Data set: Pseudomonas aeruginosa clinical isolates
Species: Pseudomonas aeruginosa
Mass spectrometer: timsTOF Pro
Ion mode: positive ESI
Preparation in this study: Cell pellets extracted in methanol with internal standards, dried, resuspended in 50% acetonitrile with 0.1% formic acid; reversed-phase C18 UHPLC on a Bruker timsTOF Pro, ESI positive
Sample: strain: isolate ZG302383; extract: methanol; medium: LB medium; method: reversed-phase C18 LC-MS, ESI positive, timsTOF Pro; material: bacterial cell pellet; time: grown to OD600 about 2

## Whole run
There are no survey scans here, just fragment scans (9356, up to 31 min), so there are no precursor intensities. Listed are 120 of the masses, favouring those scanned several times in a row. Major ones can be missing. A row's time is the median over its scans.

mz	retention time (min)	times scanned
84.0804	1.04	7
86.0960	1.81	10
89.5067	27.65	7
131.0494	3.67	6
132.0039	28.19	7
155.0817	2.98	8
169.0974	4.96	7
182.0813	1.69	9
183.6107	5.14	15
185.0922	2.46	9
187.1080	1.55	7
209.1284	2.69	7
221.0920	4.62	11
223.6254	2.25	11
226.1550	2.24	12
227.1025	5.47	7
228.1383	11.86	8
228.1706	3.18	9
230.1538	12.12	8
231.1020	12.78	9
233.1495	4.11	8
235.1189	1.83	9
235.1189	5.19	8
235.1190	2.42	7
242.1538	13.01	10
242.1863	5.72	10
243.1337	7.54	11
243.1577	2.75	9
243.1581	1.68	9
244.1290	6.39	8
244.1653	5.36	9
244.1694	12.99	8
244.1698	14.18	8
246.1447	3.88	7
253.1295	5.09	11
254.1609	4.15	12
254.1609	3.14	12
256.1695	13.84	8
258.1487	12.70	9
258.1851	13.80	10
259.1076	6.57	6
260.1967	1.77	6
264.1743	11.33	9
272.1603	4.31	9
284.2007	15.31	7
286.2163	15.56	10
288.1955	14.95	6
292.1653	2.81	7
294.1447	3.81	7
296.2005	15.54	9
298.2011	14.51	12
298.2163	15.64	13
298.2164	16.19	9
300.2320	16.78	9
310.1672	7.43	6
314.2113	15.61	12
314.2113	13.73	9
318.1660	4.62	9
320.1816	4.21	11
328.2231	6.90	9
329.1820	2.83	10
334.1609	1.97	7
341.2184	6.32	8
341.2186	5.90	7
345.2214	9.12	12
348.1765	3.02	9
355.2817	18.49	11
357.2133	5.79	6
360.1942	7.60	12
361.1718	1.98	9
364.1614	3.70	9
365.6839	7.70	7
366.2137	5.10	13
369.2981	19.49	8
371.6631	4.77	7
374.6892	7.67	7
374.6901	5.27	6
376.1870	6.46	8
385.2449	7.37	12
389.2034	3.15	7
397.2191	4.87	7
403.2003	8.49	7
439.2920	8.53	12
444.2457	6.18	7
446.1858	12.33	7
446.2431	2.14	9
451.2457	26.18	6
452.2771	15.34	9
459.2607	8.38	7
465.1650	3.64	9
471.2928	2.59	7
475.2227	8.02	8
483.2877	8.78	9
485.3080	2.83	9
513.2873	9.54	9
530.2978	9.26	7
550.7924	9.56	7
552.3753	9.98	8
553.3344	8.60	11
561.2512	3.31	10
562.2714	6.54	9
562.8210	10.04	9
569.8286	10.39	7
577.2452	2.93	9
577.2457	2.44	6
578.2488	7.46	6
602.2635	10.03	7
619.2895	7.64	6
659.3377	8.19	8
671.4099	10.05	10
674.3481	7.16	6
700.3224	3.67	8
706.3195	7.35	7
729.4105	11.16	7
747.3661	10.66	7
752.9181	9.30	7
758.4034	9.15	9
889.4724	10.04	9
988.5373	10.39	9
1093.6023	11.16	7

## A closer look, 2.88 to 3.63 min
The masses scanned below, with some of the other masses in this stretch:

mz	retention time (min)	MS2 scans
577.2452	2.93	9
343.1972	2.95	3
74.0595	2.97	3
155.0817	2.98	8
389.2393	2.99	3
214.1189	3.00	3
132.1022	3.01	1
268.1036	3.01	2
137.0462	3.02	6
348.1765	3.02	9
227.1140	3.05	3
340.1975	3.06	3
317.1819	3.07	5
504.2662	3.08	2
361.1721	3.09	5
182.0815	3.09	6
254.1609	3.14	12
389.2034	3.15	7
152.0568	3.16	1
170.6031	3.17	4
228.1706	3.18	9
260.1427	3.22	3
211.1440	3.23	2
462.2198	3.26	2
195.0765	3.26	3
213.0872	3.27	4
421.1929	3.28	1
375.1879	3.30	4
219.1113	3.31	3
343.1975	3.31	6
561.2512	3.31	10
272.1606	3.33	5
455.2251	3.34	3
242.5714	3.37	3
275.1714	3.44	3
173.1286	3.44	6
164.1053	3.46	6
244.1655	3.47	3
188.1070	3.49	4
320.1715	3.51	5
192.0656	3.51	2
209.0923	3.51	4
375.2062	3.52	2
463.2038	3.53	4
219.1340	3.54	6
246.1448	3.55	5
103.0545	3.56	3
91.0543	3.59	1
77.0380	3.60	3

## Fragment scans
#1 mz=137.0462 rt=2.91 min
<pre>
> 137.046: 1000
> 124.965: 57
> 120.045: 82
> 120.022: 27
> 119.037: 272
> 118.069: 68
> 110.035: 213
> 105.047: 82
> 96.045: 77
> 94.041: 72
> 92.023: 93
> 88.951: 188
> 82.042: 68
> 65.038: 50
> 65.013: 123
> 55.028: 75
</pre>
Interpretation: Likely formula C5H4N4O ([M+H]+, ion C5H5N4O+).

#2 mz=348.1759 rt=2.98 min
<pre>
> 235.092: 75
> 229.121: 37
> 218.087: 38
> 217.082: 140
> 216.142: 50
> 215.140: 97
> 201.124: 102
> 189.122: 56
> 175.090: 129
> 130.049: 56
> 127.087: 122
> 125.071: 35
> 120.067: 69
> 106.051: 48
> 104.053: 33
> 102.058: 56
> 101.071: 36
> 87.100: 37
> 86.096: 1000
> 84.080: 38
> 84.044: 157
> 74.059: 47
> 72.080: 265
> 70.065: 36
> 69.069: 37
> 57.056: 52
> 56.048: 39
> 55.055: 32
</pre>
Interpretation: Likely formula C14H25N3O7 ([M+H]+, ion C14H26N3O7+). (p = 0.82).
Peak assignments: 72.080 C4H10N+ | 84.044 C4H6NO+ | 86.096 C5H12N+ | 106.051 C3H8NO3+ | 127.087 C6H11N2O+ | 201.124 C9H17N2O3+ | 215.140 C10H19N2O3+ | 217.082 C8H13N2O5+ | 235.092 C8H15N2O6+
Chance of each structure for C14H25N3O7 [M+H]+: Leu-Glu-Ser, CC(C)CC(N)C(=O)NC(CCC(=O)O)C(=O)NC(CO)C(=O)O (14%) | Leu-Ser-Glu, CC(C)CC(N)C(=O)NC(CO)C(=O)NC(CCC(=O)O)C(=O)O (11%) | Ile-Glu-Ser, CCC(C)C(N)C(=O)NC(CCC(=O)O)C(=O)NC(CO)C(=O)O (9%) | Leu-Asp-Thr, CC(C)CC(N)C(=O)NC(CC(=O)O)C(=O)NC(C(=O)O)C(C)O (8%) | Ile-Asp-Thr, CCC(C)C(N)C(=O)NC(CC(=O)O)C(=O)NC(C(=O)O)C(C)O (7%) | not listed (51%)

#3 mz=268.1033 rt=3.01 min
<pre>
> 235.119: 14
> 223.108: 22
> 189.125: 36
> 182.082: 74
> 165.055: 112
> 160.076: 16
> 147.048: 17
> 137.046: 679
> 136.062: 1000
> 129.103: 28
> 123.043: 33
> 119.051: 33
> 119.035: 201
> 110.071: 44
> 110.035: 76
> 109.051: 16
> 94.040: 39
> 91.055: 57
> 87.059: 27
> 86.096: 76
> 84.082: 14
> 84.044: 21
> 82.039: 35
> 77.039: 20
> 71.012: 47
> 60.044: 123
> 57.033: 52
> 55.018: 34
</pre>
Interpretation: Level 3: C10H13N5O4 | [M+H]+ | Adenosine or isomer | Nc1ncnc2c1ncn2C1OC(CO)C(O)C1O.
Peak assignments: 57.033 C3H5O+ | 82.039 C3H4N3+ | 94.040 C4H4N3+ | 109.051 C4H5N4+ | 119.035 C5H3N4+ | 136.062 C5H6N5+ | 137.046 C5H5N4O+

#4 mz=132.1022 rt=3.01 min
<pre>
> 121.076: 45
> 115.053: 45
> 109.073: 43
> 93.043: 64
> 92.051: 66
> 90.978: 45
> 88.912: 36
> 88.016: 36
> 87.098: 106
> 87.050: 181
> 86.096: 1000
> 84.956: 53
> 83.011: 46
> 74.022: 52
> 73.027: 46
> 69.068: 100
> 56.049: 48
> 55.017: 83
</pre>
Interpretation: Likely formula C6H13NO2 ([M+H]+, ion C6H14NO2+). (p = 0.83). Likely class: Carboxylic acids and derivatives. A better scan would help confirm this.
Peak assignments: 55.017 C3H3O+ | 56.049 C3H6N+ | 86.096 C5H12N+
Chance of each structure for C6H13NO2 [M+H]+: Isoleucine, CCC(C)C(N)C(=O)O (26%) | Leucine, CC(C)CC(N)C(=O)O (6%) | Norleucine, CCCCC(N)C(=O)O (4%) | not listed (64%)

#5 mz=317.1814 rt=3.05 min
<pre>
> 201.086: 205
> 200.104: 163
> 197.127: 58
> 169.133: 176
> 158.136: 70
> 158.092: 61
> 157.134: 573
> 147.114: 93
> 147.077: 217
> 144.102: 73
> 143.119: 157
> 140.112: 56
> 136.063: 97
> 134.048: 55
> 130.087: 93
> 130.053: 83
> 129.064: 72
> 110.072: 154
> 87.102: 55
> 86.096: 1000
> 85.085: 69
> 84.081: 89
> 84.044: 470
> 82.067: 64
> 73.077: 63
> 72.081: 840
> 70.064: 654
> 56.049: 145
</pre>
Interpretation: Likely formula C13H24N4O5 ([M+H]+, ion C13H25N4O5+). (p = 0.93).
Peak assignments: 56.049 C3H6N+ | 70.064 C4H8N+ | 72.081 C4H10N+ | 73.077 C3H9N2+ | 84.044 C4H6NO+ | 84.081 C5H10N+ | 86.096 C5H12N+ | 110.072 C5H8N3+ | 130.087 C6H12NO2+ | 143.119 C7H15N2O+ | 144.102 C7H14NO2+ | 147.077 C5H11N2O3+ | 147.114 C6H15N2O2+ | 157.134 C8H17N2O+ | 158.092 C6H12N3O2+ | 169.133 C9H17N2O+ | 200.104 C8H14N3O3+

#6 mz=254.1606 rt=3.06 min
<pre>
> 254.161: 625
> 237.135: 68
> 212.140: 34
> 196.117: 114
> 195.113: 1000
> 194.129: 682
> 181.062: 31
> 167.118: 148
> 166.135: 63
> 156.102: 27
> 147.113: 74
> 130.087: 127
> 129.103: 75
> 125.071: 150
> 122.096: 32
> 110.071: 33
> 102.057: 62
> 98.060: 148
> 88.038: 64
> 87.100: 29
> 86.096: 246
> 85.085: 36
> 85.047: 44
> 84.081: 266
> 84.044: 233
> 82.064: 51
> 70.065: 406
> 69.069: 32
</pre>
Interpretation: Likely formula C11H19N5O2 ([M+H]+, ion C11H20N5O2+). (p = 0.92). Likely class: Carboxylic acids and derivatives.
Peak assignments: 70.065 C4H8N+ | 84.044 C4H6NO+ | 84.081 C5H10N+ | 86.096 C5H12N+ | 98.060 C5H8NO+ | 125.071 C6H9N2O+ | 129.103 C6H13N2O+ | 130.087 C6H12NO2+ | 147.113 C6H15N2O2+ | 166.135 C9H16N3+ | 167.118 C9H15N2O+ | 194.129 C10H16N3O+ | 195.113 C10H15N2O2+ | 237.135 C11H17N4O2+ | 254.161 precursor
Chance of each structure for C11H19N5O2 [M+H]+: Verpacamide A, NC(N)=NCCCC1NC(=O)C2CCCN2C1=O (61%) | not listed (39%)

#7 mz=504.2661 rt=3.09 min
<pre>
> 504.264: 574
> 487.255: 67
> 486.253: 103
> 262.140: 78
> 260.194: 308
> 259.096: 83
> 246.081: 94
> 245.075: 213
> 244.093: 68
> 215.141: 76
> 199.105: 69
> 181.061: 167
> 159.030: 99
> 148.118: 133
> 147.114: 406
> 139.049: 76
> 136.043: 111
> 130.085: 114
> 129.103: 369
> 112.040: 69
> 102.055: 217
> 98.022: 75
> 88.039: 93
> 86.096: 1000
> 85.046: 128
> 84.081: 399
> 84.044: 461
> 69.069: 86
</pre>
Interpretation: Low-mass fragments fit 129.103 C6H13N2O+, 112.040 C5H6NO2+, 102.055 C4H8NO2+, 88.039 C3H6NO2+, 84.081 C5H10N+, 84.044 C4H6NO+.

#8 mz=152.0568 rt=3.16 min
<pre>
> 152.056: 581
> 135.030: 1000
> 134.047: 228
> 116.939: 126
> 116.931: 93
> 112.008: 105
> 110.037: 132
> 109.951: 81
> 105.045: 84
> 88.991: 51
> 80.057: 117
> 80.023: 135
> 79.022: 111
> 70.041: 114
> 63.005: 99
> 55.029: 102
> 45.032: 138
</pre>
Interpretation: Ion formula C5H6N5O+; adduct and structure open. (p = 1.00). Likely class: Imidazopyrimidines.
Peak assignments: 55.029 C2H3N2+ | 134.047 C5H4N5+ | 135.030 C5H3N4O+ | 152.056 precursor

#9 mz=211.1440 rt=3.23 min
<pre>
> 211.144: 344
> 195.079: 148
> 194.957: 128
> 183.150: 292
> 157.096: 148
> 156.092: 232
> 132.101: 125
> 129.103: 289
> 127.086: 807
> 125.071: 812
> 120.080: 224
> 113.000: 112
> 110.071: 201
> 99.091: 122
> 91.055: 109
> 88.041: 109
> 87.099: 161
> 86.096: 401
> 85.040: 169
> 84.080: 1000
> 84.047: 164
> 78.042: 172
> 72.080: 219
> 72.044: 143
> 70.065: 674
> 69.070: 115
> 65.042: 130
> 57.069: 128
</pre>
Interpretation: Ion formula C11H19N2O2+; adduct and structure open. (p = 0.99).
Peak assignments: 57.069 C4H9+ | 69.070 C5H9+ | 70.065 C4H8N+ | 72.044 C3H6NO+ | 72.080 C4H10N+ | 84.080 C5H10N+ | 85.040 C3H5N2O+ | 86.096 C5H12N+ | 91.055 C7H7+ | 99.091 C5H11N2+ | 120.080 C8H10N+ | 125.071 C6H9N2O+ | 127.086 C6H11N2O+ | 129.103 C6H13N2O+ | 132.101 C6H14NO2+ | 157.096 C7H13N2O2+ | 183.150 C10H19N2O+ | 211.144 precursor

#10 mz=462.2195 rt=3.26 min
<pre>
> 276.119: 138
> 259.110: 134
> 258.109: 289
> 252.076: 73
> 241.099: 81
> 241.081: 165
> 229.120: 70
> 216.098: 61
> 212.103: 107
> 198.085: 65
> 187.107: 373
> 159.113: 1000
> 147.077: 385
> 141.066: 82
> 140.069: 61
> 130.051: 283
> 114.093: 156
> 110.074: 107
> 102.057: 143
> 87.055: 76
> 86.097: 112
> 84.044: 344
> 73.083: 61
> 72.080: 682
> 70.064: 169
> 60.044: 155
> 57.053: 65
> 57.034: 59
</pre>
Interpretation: Likely formula C18H31N5O9 ([M+H]+, ion C18H32N5O9+). (p = 0.94).
Peak assignments: 57.034 C3H5O+ | 60.044 C2H6NO+ | 72.080 C4H10N+ | 84.044 C4H6NO+ | 86.097 C5H12N+ | 87.055 C3H7N2O+ | 130.051 C5H8NO3+ | 141.066 C6H9N2O2+ | 147.077 C5H11N2O3+ | 159.113 C7H15N2O2+ | 187.107 C8H15N2O3+ | 212.103 C9H14N3O3+ | 216.098 C8H14N3O4+ | 258.109 C10H16N3O5+ | 276.119 C10H18N3O6+
Chance of each structure for C18H31N5O9 [M+H]+: CC(C)C(NC(=O)C(N)CO)C(=O)NC(CCC(=O)O)C(=O)NC(CCC(N)=O)C(=O)O (in silico) (12%) | not listed (88%)

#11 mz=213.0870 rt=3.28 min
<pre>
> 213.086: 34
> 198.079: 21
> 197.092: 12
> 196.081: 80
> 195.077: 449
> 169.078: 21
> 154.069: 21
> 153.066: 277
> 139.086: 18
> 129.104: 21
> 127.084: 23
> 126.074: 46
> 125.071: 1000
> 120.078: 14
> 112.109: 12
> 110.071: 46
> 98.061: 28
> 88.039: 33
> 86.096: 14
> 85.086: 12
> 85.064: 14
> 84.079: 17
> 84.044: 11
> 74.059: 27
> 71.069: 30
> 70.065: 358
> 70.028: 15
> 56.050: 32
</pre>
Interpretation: Ion formula C9H13N2O4+; adduct and structure open. Possibly formed in the source. (p = 1.00).
Peak assignments: 70.065 C4H8N+ | 125.071 C6H9N2O+ | 153.066 C7H9N2O2+ | 195.077 C9H11N2O3+ | 213.086 precursor

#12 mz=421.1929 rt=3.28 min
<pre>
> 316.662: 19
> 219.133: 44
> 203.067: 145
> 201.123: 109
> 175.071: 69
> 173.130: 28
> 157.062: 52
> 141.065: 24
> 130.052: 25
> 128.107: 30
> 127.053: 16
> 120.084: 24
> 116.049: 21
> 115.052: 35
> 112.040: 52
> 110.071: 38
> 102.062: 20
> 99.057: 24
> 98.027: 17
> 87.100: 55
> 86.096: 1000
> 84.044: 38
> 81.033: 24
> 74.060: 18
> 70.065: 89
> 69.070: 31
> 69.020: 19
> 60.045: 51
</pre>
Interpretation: Likely formula C16H28N4O9 ([M+H]+, ion C16H29N4O9+). (p = 0.96). Likely class: Polypeptides.
Peak assignments: 60.045 C2H6NO+ | 70.065 C4H8N+ | 86.096 C5H12N+ | 112.040 C5H6NO2+ | 175.071 C6H11N2O4+ | 201.123 C9H17N2O3+ | 203.067 C7H11N2O5+
Chance of each structure for C16H28N4O9 [M+H]+: CCC(C)C(NC(=O)C(CO)NC(=O)C(N)CC(=O)O)C(=O)NC(CO)C(=O)O (in silico) (6%) | CCC(C)C(NC(=O)C(CC(=O)O)NC(=O)C(N)CO)C(=O)NC(CO)C(=O)O (in silico) (4%) | not listed (90%)

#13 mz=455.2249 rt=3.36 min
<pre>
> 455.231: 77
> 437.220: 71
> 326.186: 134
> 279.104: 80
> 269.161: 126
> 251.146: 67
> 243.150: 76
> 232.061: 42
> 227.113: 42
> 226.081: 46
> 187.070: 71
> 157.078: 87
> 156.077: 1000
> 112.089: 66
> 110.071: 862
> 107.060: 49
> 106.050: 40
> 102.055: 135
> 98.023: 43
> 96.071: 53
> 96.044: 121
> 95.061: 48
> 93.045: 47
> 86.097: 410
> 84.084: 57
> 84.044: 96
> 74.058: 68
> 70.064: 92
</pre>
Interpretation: Likely formula C19H30N6O7 ([M+H]+, ion C19H31N6O7+). (p = 0.93). Likely class: Polypeptides.
Peak assignments: 84.044 C4H6NO+ | 86.097 C5H12N+ | 93.045 C5H5N2+ | 95.061 C5H7N2+ | 96.044 C5H6NO+ | 102.055 C4H8NO2+ | 106.050 C3H8NO3+ | 107.060 C6H7N2+ | 110.071 C5H8N3+ | 156.077 C6H10N3O2+ | 232.061 C12H10NO4+ | 243.150 C15H19N2O+ | 251.146 C7H19N6O4+ | 269.161 C12H21N4O3+ | 279.104 C7H15N6O6+ | 455.231 precursor
Chance of each structure for C19H30N6O7 [M+H]+: CCC(C)C(NC(=O)CNC(=O)C(N)CCC(=O)O)C(=O)NC(Cc1cnc[nH]1)C(=O)O (in silico) (12%) | CC(C)CC(NC(=O)CNC(=O)C(N)CCC(=O)O)C(=O)NC(Cc1cnc[nH]1)C(=O)O (in silico) (4%) | not listed (84%)

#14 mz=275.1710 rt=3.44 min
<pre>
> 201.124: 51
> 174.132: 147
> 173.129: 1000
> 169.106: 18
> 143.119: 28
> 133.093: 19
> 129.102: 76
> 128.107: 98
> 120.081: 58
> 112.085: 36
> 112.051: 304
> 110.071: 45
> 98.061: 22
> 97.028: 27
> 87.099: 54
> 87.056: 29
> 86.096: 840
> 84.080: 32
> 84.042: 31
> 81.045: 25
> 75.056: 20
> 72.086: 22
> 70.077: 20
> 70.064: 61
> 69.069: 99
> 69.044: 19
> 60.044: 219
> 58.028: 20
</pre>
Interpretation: Likely formula C11H22N4O4 ([M+H]+, ion C11H23N4O4+). (p = 0.97). Likely class: Carboxylic acids and derivatives.
Peak assignments: 60.044 C2H6NO+ | 69.069 C5H9+ | 86.096 C5H12N+ | 110.071 C5H8N3+ | 112.051 C4H6N3O+ | 120.081 C8H10N+ | 128.107 C7H14NO+ | 129.102 C6H13N2O+ | 173.129 C8H17N2O2+ | 201.124 C9H17N2O3+
Chance of each structure for C11H22N4O4 [M+H]+: CCC(C)C(NC(=O)C(N)CO)C(=O)NCC(N)=O (in silico) (16%) | CC(C)CC(NC(=O)C(N)CO)C(=O)NCC(N)=O (10%) | not listed (74%)

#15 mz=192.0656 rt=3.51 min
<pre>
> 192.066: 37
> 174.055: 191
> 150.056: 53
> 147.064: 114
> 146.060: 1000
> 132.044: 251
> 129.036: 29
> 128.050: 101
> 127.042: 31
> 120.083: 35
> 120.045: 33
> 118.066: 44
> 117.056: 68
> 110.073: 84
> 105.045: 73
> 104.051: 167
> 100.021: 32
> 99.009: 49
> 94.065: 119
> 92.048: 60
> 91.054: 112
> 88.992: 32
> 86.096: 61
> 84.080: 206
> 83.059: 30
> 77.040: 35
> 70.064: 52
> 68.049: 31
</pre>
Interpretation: Likely formula C10H9NO3 ([M+H]+, ion C10H10NO3+). (p = 0.90).
Peak assignments: 91.054 C7H7+ | 94.065 C6H8N+ | 104.051 C7H6N+ | 118.066 C8H8N+ | 128.050 C9H6N+ | 132.044 C8H6NO+ | 146.060 C9H8NO+ | 150.056 C8H8NO2+ | 174.055 C10H8NO2+ | 192.066 precursor
Chance of each structure for C10H9NO3 [M+H]+: (2-oxo-2,3-dihydro-1H-indol-3-yl)acetic acid, O=C(O)CC1C(O)=Nc2ccccc21 (11%) | not listed (89%)

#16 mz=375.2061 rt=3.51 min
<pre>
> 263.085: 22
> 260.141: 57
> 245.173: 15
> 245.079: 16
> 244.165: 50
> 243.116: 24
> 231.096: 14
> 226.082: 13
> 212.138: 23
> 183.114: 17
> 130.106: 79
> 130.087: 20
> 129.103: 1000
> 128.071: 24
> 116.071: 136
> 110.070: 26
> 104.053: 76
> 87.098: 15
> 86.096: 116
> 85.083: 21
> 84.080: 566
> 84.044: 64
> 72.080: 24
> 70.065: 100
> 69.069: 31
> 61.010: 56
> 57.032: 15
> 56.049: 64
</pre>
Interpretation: Likely formula C16H30N4O4S ([M+H]+, ion C16H31N4O4S+). (p = 0.95). Likely class: Carboxylic acids and derivatives.
Peak assignments: 61.010 C2H5S+ | 70.065 C4H8N+ | 84.044 C4H6NO+ | 84.080 C5H10N+ | 86.096 C5H12N+ | 104.053 C4H10NS+ | 116.071 C5H10NO2+ | 129.103 C6H13N2O+ | 244.165 C11H22N3O3+
Chance of each structure for C16H30N4O4S [M+H]+: Met-Lys-Pro, CSCCC(N)C(=O)NC(CCCCN)C(=O)N1CCCC1C(=O)O (47%) | Lys-Met-Pro, CSCCC(NC(=O)C(N)CCCCN)C(=O)N1CCCC1C(=O)O (4%) | not listed (49%)

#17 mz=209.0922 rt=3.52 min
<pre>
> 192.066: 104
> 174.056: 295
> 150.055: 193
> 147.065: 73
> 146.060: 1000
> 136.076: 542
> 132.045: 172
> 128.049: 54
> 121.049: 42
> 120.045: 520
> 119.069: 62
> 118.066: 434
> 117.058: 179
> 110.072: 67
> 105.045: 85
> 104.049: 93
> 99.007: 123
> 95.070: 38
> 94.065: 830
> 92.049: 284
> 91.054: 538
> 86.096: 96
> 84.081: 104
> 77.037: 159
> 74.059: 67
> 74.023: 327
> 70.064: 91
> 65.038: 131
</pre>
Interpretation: Kynurenine, C10H12N2O3, [M+H]+, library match (level 2). SMILES Nc1ccccc1C(=O)CC(N)C(=O)O.
Peak assignments: 74.023 C2H4NO2+ | 91.054 C7H7+ | 92.049 C6H6N+ from *c1ccccc1N | 94.065 C6H8N+ from *c1ccccc1N | 99.007 C4H3O3+ | 104.049 C7H6N+ | 117.058 C8H7N+• | 118.066 C8H8N+ | 120.045 C7H6NO+ from *C(=O)c1ccccc1N | 128.049 C9H6N+ | 132.045 C8H6NO+ | 136.076 C8H10NO+ from *CC(=O)c1ccccc1N | 146.060 C9H8NO+ | 150.055 C8H8NO2+ | 174.056 C10H8NO2+ | 192.066 C10H10NO3+

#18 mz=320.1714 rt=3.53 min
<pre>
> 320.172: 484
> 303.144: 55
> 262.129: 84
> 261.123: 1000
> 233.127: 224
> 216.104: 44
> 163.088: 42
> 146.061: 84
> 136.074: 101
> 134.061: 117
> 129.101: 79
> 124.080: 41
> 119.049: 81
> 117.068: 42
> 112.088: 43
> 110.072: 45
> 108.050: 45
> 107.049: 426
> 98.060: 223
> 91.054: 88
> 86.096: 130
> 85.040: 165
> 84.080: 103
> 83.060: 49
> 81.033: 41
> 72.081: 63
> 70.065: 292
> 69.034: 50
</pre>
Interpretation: Likely formula C15H21N5O3 ([M+H]+, ion C15H22N5O3+). (p = 0.94).
Peak assignments: 69.034 C4H5O+ | 70.065 C4H8N+ | 72.081 C4H10N+ | 81.033 C5H5O+ | 83.060 C4H7N2+ | 84.080 C5H10N+ | 85.040 C3H5N2O+ | 86.096 C5H12N+ | 91.054 C7H7+ | 98.060 C5H8NO+ | 107.049 C7H7O+ | 110.072 C5H8N3+ | 119.049 C8H7O+ | 134.061 C8H8NO+ | 136.074 C6H8N4+• | 146.061 C9H8NO+ | 233.127 C11H15N5O+• | 261.123 C14H17N2O3+ | 320.172 precursor
Chance of each structure for C15H21N5O3 [M+H]+: N=C(N)NCCCC1NC(=O)C(Cc2ccc(O)cc2)NC1=O (50%) | not listed (50%)

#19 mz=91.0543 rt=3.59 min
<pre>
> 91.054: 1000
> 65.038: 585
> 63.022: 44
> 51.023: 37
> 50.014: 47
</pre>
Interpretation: Ion formula C7H7+; adduct and structure open. (p = 0.99).
Peak assignments: 51.023 C4H3+ | 63.022 C5H3+ | 65.038 C5H5+ | 91.054 precursor

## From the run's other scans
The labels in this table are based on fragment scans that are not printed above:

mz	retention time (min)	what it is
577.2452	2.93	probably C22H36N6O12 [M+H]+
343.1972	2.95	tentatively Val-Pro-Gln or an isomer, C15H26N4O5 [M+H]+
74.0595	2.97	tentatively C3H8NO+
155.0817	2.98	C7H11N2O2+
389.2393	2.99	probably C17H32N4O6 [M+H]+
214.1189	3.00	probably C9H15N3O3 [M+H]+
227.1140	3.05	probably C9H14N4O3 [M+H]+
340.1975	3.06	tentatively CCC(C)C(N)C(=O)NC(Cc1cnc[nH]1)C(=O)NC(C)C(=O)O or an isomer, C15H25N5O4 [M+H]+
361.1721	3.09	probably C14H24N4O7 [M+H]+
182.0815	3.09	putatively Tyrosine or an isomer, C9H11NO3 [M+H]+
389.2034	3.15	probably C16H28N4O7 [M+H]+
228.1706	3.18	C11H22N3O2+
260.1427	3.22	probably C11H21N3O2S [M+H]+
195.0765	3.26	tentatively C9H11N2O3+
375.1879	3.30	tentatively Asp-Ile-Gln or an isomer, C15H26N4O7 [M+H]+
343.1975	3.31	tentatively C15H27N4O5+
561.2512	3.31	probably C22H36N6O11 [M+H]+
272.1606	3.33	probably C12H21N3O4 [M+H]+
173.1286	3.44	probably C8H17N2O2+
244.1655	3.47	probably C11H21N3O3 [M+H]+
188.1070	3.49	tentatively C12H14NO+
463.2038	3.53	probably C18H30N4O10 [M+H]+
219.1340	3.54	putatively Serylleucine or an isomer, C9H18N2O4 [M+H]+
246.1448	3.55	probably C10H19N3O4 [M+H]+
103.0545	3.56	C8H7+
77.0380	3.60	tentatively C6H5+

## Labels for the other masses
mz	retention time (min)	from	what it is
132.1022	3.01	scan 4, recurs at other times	probably C6H13NO2 [M+H]+ (perhaps background, or a peak's tail)
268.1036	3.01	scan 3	tentatively Adenosine or an isomer, C10H13N5O4 [M+H]+
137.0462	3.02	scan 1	probably C5H4N4O [M+H]+
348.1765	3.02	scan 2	probably C14H25N3O7 [M+H]+
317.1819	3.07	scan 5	probably C13H24N4O5 [M+H]+
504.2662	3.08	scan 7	unknown
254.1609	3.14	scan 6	probably C11H19N5O2 [M+H]+
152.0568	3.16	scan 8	C5H6N5O+
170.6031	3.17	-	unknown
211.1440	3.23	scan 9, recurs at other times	C11H19N2O2+ (perhaps background, or a peak's tail)
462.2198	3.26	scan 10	probably C18H31N5O9 [M+H]+
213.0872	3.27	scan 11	C9H13N2O4+
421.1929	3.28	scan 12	probably C16H28N4O9 [M+H]+
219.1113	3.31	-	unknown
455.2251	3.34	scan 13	probably C19H30N6O7 [M+H]+
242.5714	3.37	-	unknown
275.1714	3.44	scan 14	probably C11H22N4O4 [M+H]+
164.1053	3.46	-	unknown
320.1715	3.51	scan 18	probably C15H21N5O3 [M+H]+
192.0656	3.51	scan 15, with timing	probably [M+H-NH3]+ of the molecule that gives 209.0923 (putatively Kynurenine)
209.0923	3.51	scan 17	putatively Kynurenine, C10H12N2O3 [M+H]+
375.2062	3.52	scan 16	probably C16H30N4O4S [M+H]+
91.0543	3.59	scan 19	C7H7+

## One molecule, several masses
- At 3.51 min, 2 masses probably come from one molecule, putatively Kynurenine (C10H12N2O3): 209.0923 [M+H]+ and 192.0656 [M+H-NH3]+.